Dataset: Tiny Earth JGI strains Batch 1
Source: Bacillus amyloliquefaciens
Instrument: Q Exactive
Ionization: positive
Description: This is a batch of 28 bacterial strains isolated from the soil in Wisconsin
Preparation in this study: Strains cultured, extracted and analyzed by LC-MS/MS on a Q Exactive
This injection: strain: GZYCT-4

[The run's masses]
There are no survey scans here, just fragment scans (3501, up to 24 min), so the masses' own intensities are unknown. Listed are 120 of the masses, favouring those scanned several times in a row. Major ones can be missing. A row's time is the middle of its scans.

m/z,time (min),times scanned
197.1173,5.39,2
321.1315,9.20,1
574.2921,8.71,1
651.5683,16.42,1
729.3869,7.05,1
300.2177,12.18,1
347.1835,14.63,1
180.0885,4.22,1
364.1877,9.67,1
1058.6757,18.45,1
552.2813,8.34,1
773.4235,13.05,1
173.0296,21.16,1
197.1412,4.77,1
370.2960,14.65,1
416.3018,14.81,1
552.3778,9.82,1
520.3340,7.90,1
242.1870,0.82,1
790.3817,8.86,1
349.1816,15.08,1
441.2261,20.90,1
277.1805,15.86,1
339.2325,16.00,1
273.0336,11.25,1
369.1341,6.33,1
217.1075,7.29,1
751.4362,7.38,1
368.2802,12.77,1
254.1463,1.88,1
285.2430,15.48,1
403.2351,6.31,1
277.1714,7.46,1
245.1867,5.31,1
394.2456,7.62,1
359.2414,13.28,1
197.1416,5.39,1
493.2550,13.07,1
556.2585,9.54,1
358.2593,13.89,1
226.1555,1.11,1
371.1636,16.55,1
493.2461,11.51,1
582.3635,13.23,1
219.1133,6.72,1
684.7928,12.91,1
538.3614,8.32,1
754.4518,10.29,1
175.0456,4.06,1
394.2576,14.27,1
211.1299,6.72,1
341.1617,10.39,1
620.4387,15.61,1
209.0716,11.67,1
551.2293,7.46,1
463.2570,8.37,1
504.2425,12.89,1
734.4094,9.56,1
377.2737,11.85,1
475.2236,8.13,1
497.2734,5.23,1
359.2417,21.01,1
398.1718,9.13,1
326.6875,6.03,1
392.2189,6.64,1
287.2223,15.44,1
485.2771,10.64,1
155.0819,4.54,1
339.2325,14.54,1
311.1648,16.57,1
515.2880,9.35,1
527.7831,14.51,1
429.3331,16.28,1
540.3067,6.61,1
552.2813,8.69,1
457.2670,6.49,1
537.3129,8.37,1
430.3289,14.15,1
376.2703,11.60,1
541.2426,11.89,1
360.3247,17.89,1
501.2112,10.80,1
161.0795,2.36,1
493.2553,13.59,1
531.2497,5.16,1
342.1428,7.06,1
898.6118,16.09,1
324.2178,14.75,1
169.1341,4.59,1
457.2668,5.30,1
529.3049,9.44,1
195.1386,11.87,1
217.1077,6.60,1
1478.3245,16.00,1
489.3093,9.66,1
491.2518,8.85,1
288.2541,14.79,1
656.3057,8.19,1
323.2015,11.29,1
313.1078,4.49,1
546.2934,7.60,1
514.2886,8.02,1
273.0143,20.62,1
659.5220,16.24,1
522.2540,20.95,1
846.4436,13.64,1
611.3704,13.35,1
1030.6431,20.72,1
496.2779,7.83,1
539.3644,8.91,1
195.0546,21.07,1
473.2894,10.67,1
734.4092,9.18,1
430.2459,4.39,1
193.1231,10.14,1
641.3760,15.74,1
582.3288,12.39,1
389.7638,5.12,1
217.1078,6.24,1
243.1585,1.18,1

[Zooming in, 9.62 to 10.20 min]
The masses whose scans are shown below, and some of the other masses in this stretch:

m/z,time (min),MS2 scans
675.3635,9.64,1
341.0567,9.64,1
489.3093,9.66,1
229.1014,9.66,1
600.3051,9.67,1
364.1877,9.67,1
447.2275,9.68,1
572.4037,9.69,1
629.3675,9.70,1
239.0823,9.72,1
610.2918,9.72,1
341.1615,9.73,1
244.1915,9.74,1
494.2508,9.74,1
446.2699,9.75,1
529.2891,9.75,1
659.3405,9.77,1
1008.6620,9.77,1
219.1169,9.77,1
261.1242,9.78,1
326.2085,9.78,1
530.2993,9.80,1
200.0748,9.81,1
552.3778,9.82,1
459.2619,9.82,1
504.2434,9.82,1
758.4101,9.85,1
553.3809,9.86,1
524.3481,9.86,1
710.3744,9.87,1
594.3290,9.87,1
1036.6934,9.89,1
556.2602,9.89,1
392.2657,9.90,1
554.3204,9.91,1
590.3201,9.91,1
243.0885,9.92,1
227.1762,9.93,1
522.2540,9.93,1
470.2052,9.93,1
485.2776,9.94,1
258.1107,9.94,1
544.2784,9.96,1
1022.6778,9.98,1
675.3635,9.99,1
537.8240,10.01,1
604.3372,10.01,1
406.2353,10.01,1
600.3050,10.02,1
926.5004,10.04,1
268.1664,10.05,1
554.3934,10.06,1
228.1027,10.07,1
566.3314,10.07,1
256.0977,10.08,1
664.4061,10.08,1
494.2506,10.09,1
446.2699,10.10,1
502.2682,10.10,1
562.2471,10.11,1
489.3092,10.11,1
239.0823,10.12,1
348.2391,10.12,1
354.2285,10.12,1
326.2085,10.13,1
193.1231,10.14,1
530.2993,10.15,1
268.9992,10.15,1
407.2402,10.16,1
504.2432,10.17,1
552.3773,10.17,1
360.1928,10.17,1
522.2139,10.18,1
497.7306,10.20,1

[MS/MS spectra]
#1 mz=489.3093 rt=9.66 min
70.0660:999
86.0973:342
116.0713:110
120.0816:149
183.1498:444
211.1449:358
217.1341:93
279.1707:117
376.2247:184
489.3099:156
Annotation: Assigned ions: 183.1498 C10H19N2O+, 70.0660 C4H8N+. C26H41N4O5+; most likely C26H40N4O5 as [M+H]+. No structure assigned. Estimated probability 0.96.
Candidates for C26H40N4O5 [M+H]+, with the chance of each: CCC(C)C(NC(=O)C(NC(=O)C1CCCN1C(=O)C(N)Cc1ccccc1)C(C)CC)C(=O)O (in silico): 0.08 | CCC(C)C(NC(=O)C1CCCN1C(=O)C(N)Cc1ccccc1)C(=O)NC(CC(C)C)C(=O)O (in silico): 0.04 | CCC(C)C(NC(=O)C(CC(C)C)NC(=O)C1CCCN1C(=O)C(N)Cc1ccccc1)C(=O)O (in silico): 0.03 | other: 0.85

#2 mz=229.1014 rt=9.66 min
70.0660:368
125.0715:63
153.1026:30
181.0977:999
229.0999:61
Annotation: Fragments: 181.0977 C9H13N2O2+, 125.0715 C6H9N2O+, 70.0660 C4H8N+. C10H17N2O2S+; most likely C10H16N2O2S as [M+H]+. No structure assigned. Estimated probability 0.97.
Candidates for C10H16N2O2S [M+H]+, with the chance of each: cyclo(methionylpropyl), CSCCC1NC(=O)C2CCCN2C1=O: 0.35 | other: 0.65

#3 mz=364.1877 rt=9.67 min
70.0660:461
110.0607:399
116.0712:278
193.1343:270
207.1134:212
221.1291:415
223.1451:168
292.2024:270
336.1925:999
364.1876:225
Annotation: Peaks explained: 336.1925 C17H26N3O4+, 70.0660 C4H8N+. Ion formula C18H26N3O5+; adduct and structure open. Estimated probability 0.92.

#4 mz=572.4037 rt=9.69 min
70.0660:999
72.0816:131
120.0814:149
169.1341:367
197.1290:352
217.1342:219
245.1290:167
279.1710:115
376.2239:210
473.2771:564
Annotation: Small ions: 169.1341 C9H17N2O+, 120.0814 C8H10N+. No formula scored well. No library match.

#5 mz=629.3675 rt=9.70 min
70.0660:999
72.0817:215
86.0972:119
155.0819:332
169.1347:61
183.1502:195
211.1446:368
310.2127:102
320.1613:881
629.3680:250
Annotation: Assigned product ions: 320.1613 C16H22N3O4+, 70.0660 C4H8N+. [M+H]+ of C32H48N6O7; a weak lead is CC(C)CC(NC(=O)C1CCCN1C(=O)C1CCCN1C(=O)C(N)C(C)C)C(=O)NCC(=O)NC(Cc1ccccc1)C(=O)O or something close to it. Estimated probability 0.51. Likely class: Polypeptides.

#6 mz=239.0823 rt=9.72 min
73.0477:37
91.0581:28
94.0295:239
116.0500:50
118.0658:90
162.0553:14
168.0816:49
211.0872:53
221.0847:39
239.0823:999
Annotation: Assigned ions: 211.0872 C13H11N2O+, 168.0816 C12H10N+, 162.0553 C9H8NO2+, 118.0658 C8H8N+, 116.0500 C8H6N+, 94.0295 C5H4NO+. Ion formula C14H11N2O2+; adduct and structure open. Estimated probability 0.94.

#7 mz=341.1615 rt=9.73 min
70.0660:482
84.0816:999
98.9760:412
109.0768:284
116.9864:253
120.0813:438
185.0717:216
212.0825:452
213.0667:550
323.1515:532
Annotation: Fragments: 323.1515 C18H19N4O2+, 213.0667 C12H9N2O2+, 84.0816 C5H10N+, 70.0660 C4H8N+. Best ion formula, uncertain: C18H21N4O3+. Estimated probability 0.64.

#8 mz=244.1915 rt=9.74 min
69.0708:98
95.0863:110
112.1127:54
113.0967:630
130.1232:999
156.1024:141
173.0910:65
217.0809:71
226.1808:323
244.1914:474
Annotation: Peaks explained: 226.1808 C13H24NO2+, 156.1024 C8H14NO2+, 130.1232 C7H16NO+, 113.0967 C7H13O+. C13H26NO3+; most likely C13H25NO3 as [M+H]+. No structure assigned. Estimated probability 0.98.
Candidates for C13H25NO3 [M+H]+, with the chance of each: 6-hydroxy-N-(6-oxoheptyl)hexanamide, CC(=O)CCCCCNC(=O)CCCCCO: 0.50 | other: 0.50

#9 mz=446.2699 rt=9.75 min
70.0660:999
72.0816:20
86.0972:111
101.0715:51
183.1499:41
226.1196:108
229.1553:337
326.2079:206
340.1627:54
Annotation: Small ions: 101.0715 C4H9N2O+, 86.0972 C5H12N+. No formula scored well. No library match.

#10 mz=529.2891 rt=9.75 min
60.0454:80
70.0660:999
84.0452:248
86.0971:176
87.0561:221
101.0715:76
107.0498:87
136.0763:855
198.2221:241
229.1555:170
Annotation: Small ions: 136.0763 C8H10NO+, 107.0498 C7H7O+, 87.0561 C3H7N2O+, 86.0971 C5H12N+, 84.0452 C4H6NO+. Possible markers: 136.0763 (tyrosine immonium), 86.0971 (leucine or isoleucine immonium), 84.0452 (glutamate or glutamine fragment). No formula scored well. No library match.

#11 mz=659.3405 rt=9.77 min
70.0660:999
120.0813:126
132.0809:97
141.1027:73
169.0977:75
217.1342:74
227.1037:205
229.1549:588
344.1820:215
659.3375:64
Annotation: Fragment formulas: 229.1549 C11H21N2O3+, 227.1037 C10H15N2O4+, 169.0977 C8H13N2O2+, 132.0809 C9H10N+, 120.0813 C8H10N+, 70.0660 C4H8N+. C32H47N6O9+; most likely C32H46N6O9 as [M+H]+. No structure assigned. Estimated probability 0.97.

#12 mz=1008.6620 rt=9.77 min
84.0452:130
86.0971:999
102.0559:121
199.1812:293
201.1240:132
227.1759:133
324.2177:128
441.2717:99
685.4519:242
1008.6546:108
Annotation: Assigned product ions: 324.2177 C18H30NO4+, 227.1759 C12H23N2O2+, 201.1240 C9H17N2O3+, 199.1812 C11H23N2O+, 86.0971 C5H12N+, 84.0452 C4H6NO+. [M+H]+ of C51H89N7O13: Surfactin A, CC(C)CCCCCCCC1CC(=O)NC(CCC(=O)O)C(=O)NC(CC(C)C)C(=O)NC(CC(C)C)C(=O)NC(C(C)C)C(=O)NC(CC(=O)O)C(=O)NC(CC(C)C)C(=O)NC(CC(C)C)C(=O)O1, or an isomer much like it. Estimated probability 0.90.
Candidates for C51H89N7O13 [M+H]+, with the chance of each: Surfactin A, CC(C)CCCCCCCC1CC(=O)NC(CCC(=O)O)C(=O)NC(CC(C)C)C(=O)NC(CC(C)C)C(=O)NC(C(C)C)C(=O)NC(CC(=O)O)C(=O)NC(CC(C)C)C(=O)NC(CC(C)C)C(=O)O1: 0.31 | Gageostatin C, CCC(C)CC(C)CCCC=CC(=O)NC(CCC(=O)O)C(=O)NC(CC(C)C)C(=O)NC(CC(C)C)C(=O)NC(C(=O)NC(CC(=O)O)C(=O)NC(CC(C)C)C(=O)NC(CC(C)C)C(=O)O)C(C)C: 0.12 | CCC(C)CCCCCCC1CC(=O)NC(CCC(=O)O)C(=O)NC(CC(C)C)C(=O)NC(CC(C)C)C(=O)NC(C(C)C)C(=O)NC(CC(=O)O)C(=O)NC(CC(C)C)C(=O)NC(CC(C)C)C(=O)O1: 0.10 | CCC(C)CCCCCCC1CC(=O)NC(CCC(=O)O)C(=O)NC(CC(C)C)C(=O)NC(CC(C)C)C(=O)NC(C(C)C)C(=O)NC(CC(=O)O)C(=O)NC(CC(C)C)C(=O)NC(C(C)CC)C(=O)O1: 0.10 | CCC(C)C1NC(=O)C(CC(C)C)NC(=O)C(CC(=O)O)NC(=O)C(C(C)C)NC(=O)C(CC(C)C)NC(=O)C(CC(C)C)NC(=O)C(CCC(=O)O)NC(=O)CC(CCCCCCCC(C)C)OC1=O: 0.06 | other: 0.31

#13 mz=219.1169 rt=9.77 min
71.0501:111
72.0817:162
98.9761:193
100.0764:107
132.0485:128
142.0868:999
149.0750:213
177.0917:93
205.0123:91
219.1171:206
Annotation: C9H19N2O2S+; most likely C9H18N2O2S as [M+H]+. No structure assigned. Estimated probability 0.94. Likely class: Carboxylic acids and derivatives.
Candidates for C9H18N2O2S [M+H]+, with the chance of each: CC(C)C(=O)NCCC(=O)NCCS (in silico): 0.16 | N-[3-oxo-3-(2-sulfanylethylamino)propyl]butanamide, CCCC(=O)NCCC(=O)NCCS: 0.08 | other: 0.76

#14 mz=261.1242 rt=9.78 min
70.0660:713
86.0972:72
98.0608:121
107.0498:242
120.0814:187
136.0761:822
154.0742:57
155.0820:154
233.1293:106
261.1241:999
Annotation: Assigned product ions: 136.0761 C8H10NO+, 107.0498 C7H7O+, 70.0660 C4H8N+. [M+H]+ of cyclo(tyrosyl-prolyl) (C14H16N2O3); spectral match. O=C1C(Cc2ccc(O)cc2)N=C(O)C2CCCN12 Stereochemistry is not determined. (Organic acids and derivatives / Carboxylic acids and derivatives)

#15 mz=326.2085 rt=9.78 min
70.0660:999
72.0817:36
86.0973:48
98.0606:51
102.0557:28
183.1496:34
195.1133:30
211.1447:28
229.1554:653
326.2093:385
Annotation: Assigned ions: 229.1554 C11H21N2O3+, 98.0606 C5H8NO+, 86.0973 C5H12N+, 70.0660 C4H8N+. C16H28N3O4+; most likely C16H27N3O4 as [M+H]+. No structure assigned. Estimated probability 0.97.
Candidates for C16H27N3O4 [M+H]+, with the chance of each: Pro-Ile-Pro, CCC(C)C(NC(=O)C1CCCN1)C(=O)N1CCCC1C(=O)O: 0.08 | Ile-Pro-Pro, CCC(C)C(N)C(=O)N1CCCC1C(=O)N1CCCC1C(=O)O: 0.08 | Pro-Leu-Pro, CC(C)CC(NC(=O)C1CCCN1)C(=O)N1CCCC1C(=O)O: 0.07 | other: 0.77

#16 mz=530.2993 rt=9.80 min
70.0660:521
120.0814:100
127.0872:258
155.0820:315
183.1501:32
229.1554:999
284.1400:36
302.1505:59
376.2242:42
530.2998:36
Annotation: Fragments: 229.1554 C11H21N2O3+, 155.0820 C7H11N2O2+, 127.0872 C6H11N2O+, 70.0660 C4H8N+. C27H40N5O6+; most likely C27H39N5O6 as [M+H]+. No structure assigned. Estimated probability 1.00. Likely class: Polypeptides.
Candidates for C27H39N5O6 [M+H]+, with the chance of each: CCC(C)C(NC(=O)C1CCCN1C(=O)C(Cc1ccccc1)NC(=O)C1CCCN1C(=O)CN)C(=O)O: 0.49 | CC(C)CC(NC(=O)C1CCCN1C(=O)C(Cc1ccccc1)NC(=O)C1CCCN1C(=O)CN)C(=O)O: 0.21 | other: 0.30

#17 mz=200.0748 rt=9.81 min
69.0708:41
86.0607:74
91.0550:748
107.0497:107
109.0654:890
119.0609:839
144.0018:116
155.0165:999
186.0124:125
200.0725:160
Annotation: Peaks explained: 155.0165 C7H7O2S+, 109.0654 C7H9O+, 91.0550 C7H7+. Ion formula C9H14NO2S+; adduct and structure open. Estimated probability 1.00. Likely class: Benzene and substituted derivatives.

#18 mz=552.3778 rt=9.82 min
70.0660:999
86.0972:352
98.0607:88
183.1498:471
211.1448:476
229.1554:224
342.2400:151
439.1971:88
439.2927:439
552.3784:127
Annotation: Assigned ions: 211.1448 C11H19N2O2+, 183.1498 C10H19N2O+, 70.0660 C4H8N+. C28H50N5O6+; most likely C28H49N5O6 as [M+H]+. No structure assigned. Estimated probability 0.96.
Candidates for C28H49N5O6 [M+H]+, with the chance of each: CC(C)CC(N)C(=O)N1CCCC1C(=O)NC(CC(C)C)C(=O)N1CCCC1C(=O)NC(CC(C)C)C(=O)O: 0.22 | CCC(C)C(N)C(=O)N1CCCC1C(=O)NC(C(=O)N1CCCC1C(=O)NC(C(=O)O)C(C)CC)C(C)CC (in silico): 0.14 | other: 0.64

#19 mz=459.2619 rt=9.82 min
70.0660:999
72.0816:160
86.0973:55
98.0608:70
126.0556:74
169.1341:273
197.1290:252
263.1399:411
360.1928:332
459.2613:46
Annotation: Assigned product ions: 360.1928 C19H26N3O4+, 263.1399 C14H19N2O3+, 70.0660 C4H8N+. C24H35N4O5+; most likely C24H34N4O5 as [M+H]+. No structure assigned. Estimated probability 0.98. Likely class: Polypeptides.
Candidates for C24H34N4O5 [M+H]+, with the chance of each: CC(C)C(N)C(=O)N1CCCC1C(=O)N1CCCC1C(=O)NC(Cc1ccccc1)C(=O)O (in silico): 0.22 | other: 0.78

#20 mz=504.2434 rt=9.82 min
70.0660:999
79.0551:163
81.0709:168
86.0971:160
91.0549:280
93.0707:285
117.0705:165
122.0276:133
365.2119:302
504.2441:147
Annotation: Small ions: 117.0705 C9H9+, 93.0707 C7H9+, 91.0549 C7H7+, 86.0971 C5H12N+. Possible markers: 91.0549 (benzyl or tropylium), 86.0971 (leucine or isoleucine immonium). No formula scored well. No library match.

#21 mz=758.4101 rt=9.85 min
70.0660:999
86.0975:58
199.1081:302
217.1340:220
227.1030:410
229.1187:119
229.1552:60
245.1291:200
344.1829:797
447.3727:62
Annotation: Fragments: 344.1829 C15H26N3O6+, 227.1030 C10H15N2O4+, 70.0660 C4H8N+. C37H56N7O10+; most likely C37H55N7O10 as [M+H]+. No structure assigned. Estimated probability 0.96. Likely class: Carboxylic acids and derivatives.
Candidates for C37H55N7O10 [M+H]+, with the chance of each: CC(NC(=O)C(N)C(C)C)C(=O)N1CCCC1C(=O)NC(Cc1ccccc1)C(=O)N1CCCC1C(=O)NC(CCC(=O)O)C(=O)NC(C(=O)O)C(C)C (in silico): 0.19 | other: 0.81

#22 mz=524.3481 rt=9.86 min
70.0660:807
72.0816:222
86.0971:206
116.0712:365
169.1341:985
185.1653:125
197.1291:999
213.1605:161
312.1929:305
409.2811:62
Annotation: Assigned product ions: 197.1291 C10H17N2O2+, 169.1341 C9H17N2O+. [M+H]+ of C26H45N5O6; a weak lead is CC(C)CC(NC(=O)C(N)C(C)C)C(=O)N1CCCC1C(=O)NC(C(=O)N1CCCC1C(=O)O)C(C)C or something close to it. Estimated probability 0.60.

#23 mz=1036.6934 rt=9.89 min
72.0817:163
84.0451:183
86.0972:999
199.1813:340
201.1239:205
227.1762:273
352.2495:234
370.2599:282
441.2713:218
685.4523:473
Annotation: Peaks explained: 370.2599 C20H36NO5+, 227.1762 C12H23N2O2+, 199.1813 C11H23N2O+, 86.0972 C5H12N+. C53H94N7O13+; most likely C53H93N7O13 as [M+H]+. No structure assigned. Estimated probability 0.96. Likely class: Peptidomimetics.

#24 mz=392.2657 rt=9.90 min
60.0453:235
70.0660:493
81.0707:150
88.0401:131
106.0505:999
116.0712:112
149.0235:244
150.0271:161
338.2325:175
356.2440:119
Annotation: Mass differences fit 2 H2O to 356.2440. Small ions: 149.0235 C8H5O3+, 116.0712 C5H10NO2+, 106.0505 C3H8NO3+, 88.0401 C3H6NO2+. Possible markers: 149.0235 (phthalate). No formula scored well. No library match.

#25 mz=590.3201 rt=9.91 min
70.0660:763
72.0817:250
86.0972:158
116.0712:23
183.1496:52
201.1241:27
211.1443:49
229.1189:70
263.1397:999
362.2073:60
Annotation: Peaks explained: 263.1397 C14H19N2O3+, 72.0817 C4H10N+, 70.0660 C4H8N+. [M+H]+ of C29H43N5O8; a weak lead is CC(C)CC(N)C(=O)NC(C(=O)NC(Cc1ccccc1)C(=O)N1CCCC1C(=O)NC(CC(=O)O)C(=O)O)C(C)C or something close to it. Estimated probability 0.51.

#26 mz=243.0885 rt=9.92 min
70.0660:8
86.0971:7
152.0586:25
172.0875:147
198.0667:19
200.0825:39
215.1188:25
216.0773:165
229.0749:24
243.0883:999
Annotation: lumichrome, Cc1cc2nc3[nH]c(=O)[nH]c(=O)c3nc2cc1C; C12H10N4O2, [M+H]+. No standard was run. Estimated probability 0.92. Likely class: Pteridines and derivatives.
Candidates for C12H10N4O2 [M+H]+, with the chance of each: lumichrome, Cc1cc2nc3[nH]c(=O)[nH]c(=O)c3nc2cc1C: 0.92 | other: 0.08

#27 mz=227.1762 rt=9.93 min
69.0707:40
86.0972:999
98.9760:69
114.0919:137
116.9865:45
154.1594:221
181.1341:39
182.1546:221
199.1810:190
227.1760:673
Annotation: Assigned ions: 154.1594 C10H20N+, 86.0972 C5H12N+. Ion formula C12H23N2O2+; adduct and structure open. Estimated probability 1.00. Likely class: Carboxylic acids and derivatives. Possibly formed in the source.

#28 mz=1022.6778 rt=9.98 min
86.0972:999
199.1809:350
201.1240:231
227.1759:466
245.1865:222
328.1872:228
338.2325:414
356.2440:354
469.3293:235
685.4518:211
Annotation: Fragments: 356.2440 C19H34NO5+, 227.1759 C12H23N2O2+, 199.1809 C11H23N2O+, 86.0972 C5H12N+. C52H92N7O13+; most likely C52H91N7O13 as [M+H]+. No structure assigned. Estimated probability 0.94.

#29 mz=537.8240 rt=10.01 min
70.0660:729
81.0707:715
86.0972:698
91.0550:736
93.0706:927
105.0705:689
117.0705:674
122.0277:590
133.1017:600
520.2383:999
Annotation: Small ions: 117.0705 C9H9+, 105.0705 C8H9+, 93.0706 C7H9+, 91.0550 C7H7+, 86.0972 C5H12N+. Possible markers: 91.0550 (benzyl or tropylium), 86.0972 (leucine or isoleucine immonium). No formula scored well. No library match.

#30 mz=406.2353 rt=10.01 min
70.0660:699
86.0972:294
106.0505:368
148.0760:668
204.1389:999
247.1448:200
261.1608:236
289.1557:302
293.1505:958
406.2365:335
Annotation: Small ions: 106.0505 C3H8NO3+, 86.0972 C5H12N+. Possible markers: 86.0972 (leucine or isoleucine immonium). No formula scored well. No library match.

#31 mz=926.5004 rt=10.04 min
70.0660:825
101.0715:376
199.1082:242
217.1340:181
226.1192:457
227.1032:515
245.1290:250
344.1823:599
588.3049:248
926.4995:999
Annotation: Fragment formulas: 344.1823 C15H26N3O6+, 227.1032 C10H15N2O4+, 70.0660 C4H8N+. C45H68N9O12+; most likely C45H67N9O12 as [M+H]+. No structure assigned. Estimated probability 0.96. Likely class: Carboxylic acids and derivatives.

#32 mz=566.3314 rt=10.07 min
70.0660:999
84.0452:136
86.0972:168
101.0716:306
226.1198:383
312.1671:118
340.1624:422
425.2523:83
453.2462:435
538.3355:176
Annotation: C26H44N7O7+; most likely C26H43N7O7 as [M+H]+. No structure assigned. Estimated probability 0.97. Likely class: Carboxylic acids and derivatives.

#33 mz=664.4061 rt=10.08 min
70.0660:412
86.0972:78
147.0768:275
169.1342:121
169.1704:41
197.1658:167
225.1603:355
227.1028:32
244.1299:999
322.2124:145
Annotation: Fragment formulas: 244.1299 C10H18N3O4+, 70.0660 C4H8N+. C32H54N7O8+; most likely C32H53N7O8 as [M+H]+. No structure assigned. Estimated probability 0.80. Likely class: Carboxylic acids and derivatives.

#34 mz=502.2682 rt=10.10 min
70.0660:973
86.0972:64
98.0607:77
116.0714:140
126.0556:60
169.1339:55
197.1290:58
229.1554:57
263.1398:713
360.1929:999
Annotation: Small ions: 169.1339 C9H17N2O+, 126.0556 C6H8NO2+, 116.0714 C5H10NO2+, 98.0607 C5H8NO+, 86.0972 C5H12N+. No formula scored well. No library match.

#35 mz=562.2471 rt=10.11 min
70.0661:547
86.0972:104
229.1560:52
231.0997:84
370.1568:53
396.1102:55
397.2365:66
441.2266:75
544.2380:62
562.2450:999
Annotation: Mass differences fit H2O to 544.2380. Small ions: 86.0972 C5H12N+. Possible markers: 86.0972 (leucine or isoleucine immonium). No formula scored well. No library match.

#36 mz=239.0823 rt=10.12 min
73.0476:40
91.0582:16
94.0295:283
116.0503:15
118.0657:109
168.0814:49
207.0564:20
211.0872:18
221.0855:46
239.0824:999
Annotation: Fragment formulas: 211.0872 C13H11N2O+, 207.0564 C13H7N2O+, 168.0814 C12H10N+, 118.0657 C8H8N+, 116.0503 C8H6N+, 94.0295 C5H4NO+. C14H11N2O2+; most likely C14H10N2O2 as [M+H]+. No structure assigned. Estimated probability 0.88.
Candidates for C14H10N2O2 [M+H]+, with the chance of each: 3-benzylpyrrolo[1,2-a]pyrazine-1,4-dione, O=C1N=C(Cc2ccccc2)C(=O)n2cccc21: 0.12 | other: 0.88

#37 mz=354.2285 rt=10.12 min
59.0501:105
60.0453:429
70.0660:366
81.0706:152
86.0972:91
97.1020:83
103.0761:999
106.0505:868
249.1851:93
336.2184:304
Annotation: Mass differences fit H2O to 336.2184. Fragment formulas: 106.0505 C3H8NO3+, 103.0761 C5H11O2+. C19H32NO5+; most likely C19H31NO5 as [M+H]+. No structure assigned. Estimated probability 0.83.

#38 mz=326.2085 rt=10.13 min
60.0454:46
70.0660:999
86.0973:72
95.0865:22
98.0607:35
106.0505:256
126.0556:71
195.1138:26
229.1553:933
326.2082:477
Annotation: Assigned ions: 229.1553 C11H21N2O3+, 106.0505 C3H8NO3+, 86.0973 C5H12N+, 70.0660 C4H8N+. C16H28N3O4+; most likely C16H27N3O4 as [M+H]+. No structure assigned. Estimated probability 0.97. Likely class: Polypeptides.

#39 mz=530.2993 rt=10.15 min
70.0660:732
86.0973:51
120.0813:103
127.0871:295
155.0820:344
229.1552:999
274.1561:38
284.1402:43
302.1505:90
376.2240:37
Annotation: Fragment formulas: 229.1552 C11H21N2O3+, 155.0820 C7H11N2O2+, 127.0871 C6H11N2O+, 70.0660 C4H8N+. C27H40N5O6+; most likely C27H39N5O6 as [M+H]+. No structure assigned. Estimated probability 0.99. Likely class: Polypeptides.
Candidates for C27H39N5O6 [M+H]+, with the chance of each: CCC(C)C(NC(=O)C1CCCN1C(=O)C(Cc1ccccc1)NC(=O)C1CCCN1C(=O)CN)C(=O)O: 0.49 | CC(C)CC(NC(=O)C1CCCN1C(=O)C(Cc1ccccc1)NC(=O)C1CCCN1C(=O)CN)C(=O)O: 0.21 | other: 0.30

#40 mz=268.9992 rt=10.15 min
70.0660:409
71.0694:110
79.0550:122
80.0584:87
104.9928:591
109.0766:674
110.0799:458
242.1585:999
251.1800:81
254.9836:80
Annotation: No formula scored well. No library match.

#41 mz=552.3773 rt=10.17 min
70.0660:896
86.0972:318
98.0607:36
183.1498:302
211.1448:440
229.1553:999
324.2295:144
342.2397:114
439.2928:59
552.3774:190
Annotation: Assigned product ions: 324.2295 C17H30N3O3+, 229.1553 C11H21N2O3+, 211.1448 C11H19N2O2+, 183.1498 C10H19N2O+, 86.0972 C5H12N+, 70.0660 C4H8N+. C28H50N5O6+; most likely C28H49N5O6 as [M+H]+. No structure assigned. Estimated probability 0.99. Likely class: Carboxylic acids and derivatives.
Candidates for C28H49N5O6 [M+H]+, with the chance of each: CC(C)CC(N)C(=O)N1CCCC1C(=O)NC(CC(C)C)C(=O)N1CCCC1C(=O)NC(CC(C)C)C(=O)O: 0.22 | CCC(C)C(N)C(=O)N1CCCC1C(=O)NC(C(=O)N1CCCC1C(=O)NC(C(=O)O)C(C)CC)C(C)CC (in silico): 0.14 | other: 0.64

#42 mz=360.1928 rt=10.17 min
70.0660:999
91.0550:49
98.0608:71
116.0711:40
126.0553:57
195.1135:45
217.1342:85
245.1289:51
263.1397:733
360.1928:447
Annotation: Assigned ions: 263.1397 C14H19N2O3+, 217.1342 C13H17N2O+, 70.0660 C4H8N+. Ion formula C19H26N3O4+; adduct and structure open. Estimated probability 1.00. Likely class: Polypeptides. Possibly formed in the source.

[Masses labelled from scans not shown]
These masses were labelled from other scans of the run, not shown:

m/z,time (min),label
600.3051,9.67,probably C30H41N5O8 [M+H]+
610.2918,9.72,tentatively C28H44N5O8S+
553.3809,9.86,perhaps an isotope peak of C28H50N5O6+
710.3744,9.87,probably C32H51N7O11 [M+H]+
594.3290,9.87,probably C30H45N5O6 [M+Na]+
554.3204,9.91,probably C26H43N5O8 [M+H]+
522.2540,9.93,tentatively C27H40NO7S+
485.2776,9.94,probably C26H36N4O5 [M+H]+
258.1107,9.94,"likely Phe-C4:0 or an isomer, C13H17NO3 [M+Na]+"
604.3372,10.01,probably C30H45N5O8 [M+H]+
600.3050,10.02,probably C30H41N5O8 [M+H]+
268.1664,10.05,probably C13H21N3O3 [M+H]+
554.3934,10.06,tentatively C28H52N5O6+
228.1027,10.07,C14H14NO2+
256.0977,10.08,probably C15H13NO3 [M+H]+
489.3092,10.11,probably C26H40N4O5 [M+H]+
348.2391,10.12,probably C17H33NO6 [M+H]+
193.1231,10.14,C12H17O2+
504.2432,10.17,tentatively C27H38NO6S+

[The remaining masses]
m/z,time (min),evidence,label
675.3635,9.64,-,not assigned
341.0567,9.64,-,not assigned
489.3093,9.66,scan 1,probably C26H40N4O5 [M+H]+
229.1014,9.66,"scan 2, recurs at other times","probably C10H16N2O2S [M+H]+ (perhaps background, or a peak's tail)"
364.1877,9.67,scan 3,C18H26N3O5+
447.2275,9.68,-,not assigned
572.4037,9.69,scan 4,not assigned
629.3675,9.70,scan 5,"tentatively CC(C)CC(NC(=O)C1CCCN1C(=O)C1CCCN1C(=O)C(N)C(C)C)C(=O)NCC(=O)NC(Cc1ccccc1)C(=O)O or an isomer, C32H48N6O7 [M+H]+"
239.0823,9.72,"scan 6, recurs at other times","C14H11N2O2+ (perhaps background, or a peak's tail)"
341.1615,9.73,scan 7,tentatively C18H21N4O3+
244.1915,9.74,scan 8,probably C13H25NO3 [M+H]+
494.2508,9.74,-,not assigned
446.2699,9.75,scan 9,not assigned
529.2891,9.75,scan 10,not assigned
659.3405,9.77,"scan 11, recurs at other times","probably C32H46N6O9 [M+H]+ (perhaps background, or a peak's tail)"
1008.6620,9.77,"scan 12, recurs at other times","Surfactin A or an isomer, C51H89N7O13 [M+H]+ (perhaps background, or a peak's tail)"
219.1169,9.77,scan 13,probably C9H18N2O2S [M+H]+
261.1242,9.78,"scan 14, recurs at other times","putatively cyclo(tyrosyl-prolyl), C14H16N2O3 [M+H]+ (perhaps background, or a peak's tail)"
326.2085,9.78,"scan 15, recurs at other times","probably C16H27N3O4 [M+H]+ (perhaps background, or a peak's tail)"
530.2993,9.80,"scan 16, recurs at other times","probably C27H39N5O6 [M+H]+ (perhaps background, or a peak's tail)"
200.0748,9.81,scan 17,C9H14NO2S+
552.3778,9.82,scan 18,probably C28H49N5O6 [M+H]+
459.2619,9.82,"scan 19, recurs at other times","probably C24H34N4O5 [M+H]+ (perhaps background, or a peak's tail)"
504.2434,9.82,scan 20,not assigned
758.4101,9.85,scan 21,probably C37H55N7O10 [M+H]+
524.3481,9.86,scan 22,"tentatively CC(C)CC(NC(=O)C(N)C(C)C)C(=O)N1CCCC1C(=O)NC(C(=O)N1CCCC1C(=O)O)C(C)C or an isomer, C26H45N5O6 [M+H]+"
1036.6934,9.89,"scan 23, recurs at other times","probably C53H93N7O13 [M+H]+ (perhaps background, or a peak's tail)"
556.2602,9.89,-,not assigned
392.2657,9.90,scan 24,not assigned
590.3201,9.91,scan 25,"tentatively CC(C)CC(N)C(=O)NC(C(=O)NC(Cc1ccccc1)C(=O)N1CCCC1C(=O)NC(CC(=O)O)C(=O)O)C(C)C or an isomer, C29H43N5O8 [M+H]+"
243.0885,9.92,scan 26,"lumichrome, C12H10N4O2 [M+H]+"
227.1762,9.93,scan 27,C12H23N2O2+
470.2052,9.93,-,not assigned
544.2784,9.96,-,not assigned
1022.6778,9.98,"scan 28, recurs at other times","probably C52H91N7O13 [M+H]+ (perhaps background, or a peak's tail)"
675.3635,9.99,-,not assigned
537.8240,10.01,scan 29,not assigned
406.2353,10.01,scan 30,not assigned
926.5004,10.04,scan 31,probably C45H67N9O12 [M+H]+
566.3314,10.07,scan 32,probably C26H43N7O7 [M+H]+
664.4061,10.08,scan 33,probably C32H53N7O8 [M+H]+
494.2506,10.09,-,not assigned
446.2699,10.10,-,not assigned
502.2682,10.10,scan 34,not assigned
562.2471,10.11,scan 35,not assigned
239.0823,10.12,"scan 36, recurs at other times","probably C14H10N2O2 [M+H]+ (perhaps background, or a peak's tail)"
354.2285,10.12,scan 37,probably C19H31NO5 [M+H]+
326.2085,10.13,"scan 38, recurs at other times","probably C16H27N3O4 [M+H]+ (perhaps background, or a peak's tail)"
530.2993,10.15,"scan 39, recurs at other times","probably C27H39N5O6 [M+H]+ (perhaps background, or a peak's tail)"
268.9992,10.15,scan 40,not assigned
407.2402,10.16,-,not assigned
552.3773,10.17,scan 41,probably C28H49N5O6 [M+H]+
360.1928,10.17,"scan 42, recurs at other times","C19H26N3O4+ (perhaps background, or a peak's tail)"
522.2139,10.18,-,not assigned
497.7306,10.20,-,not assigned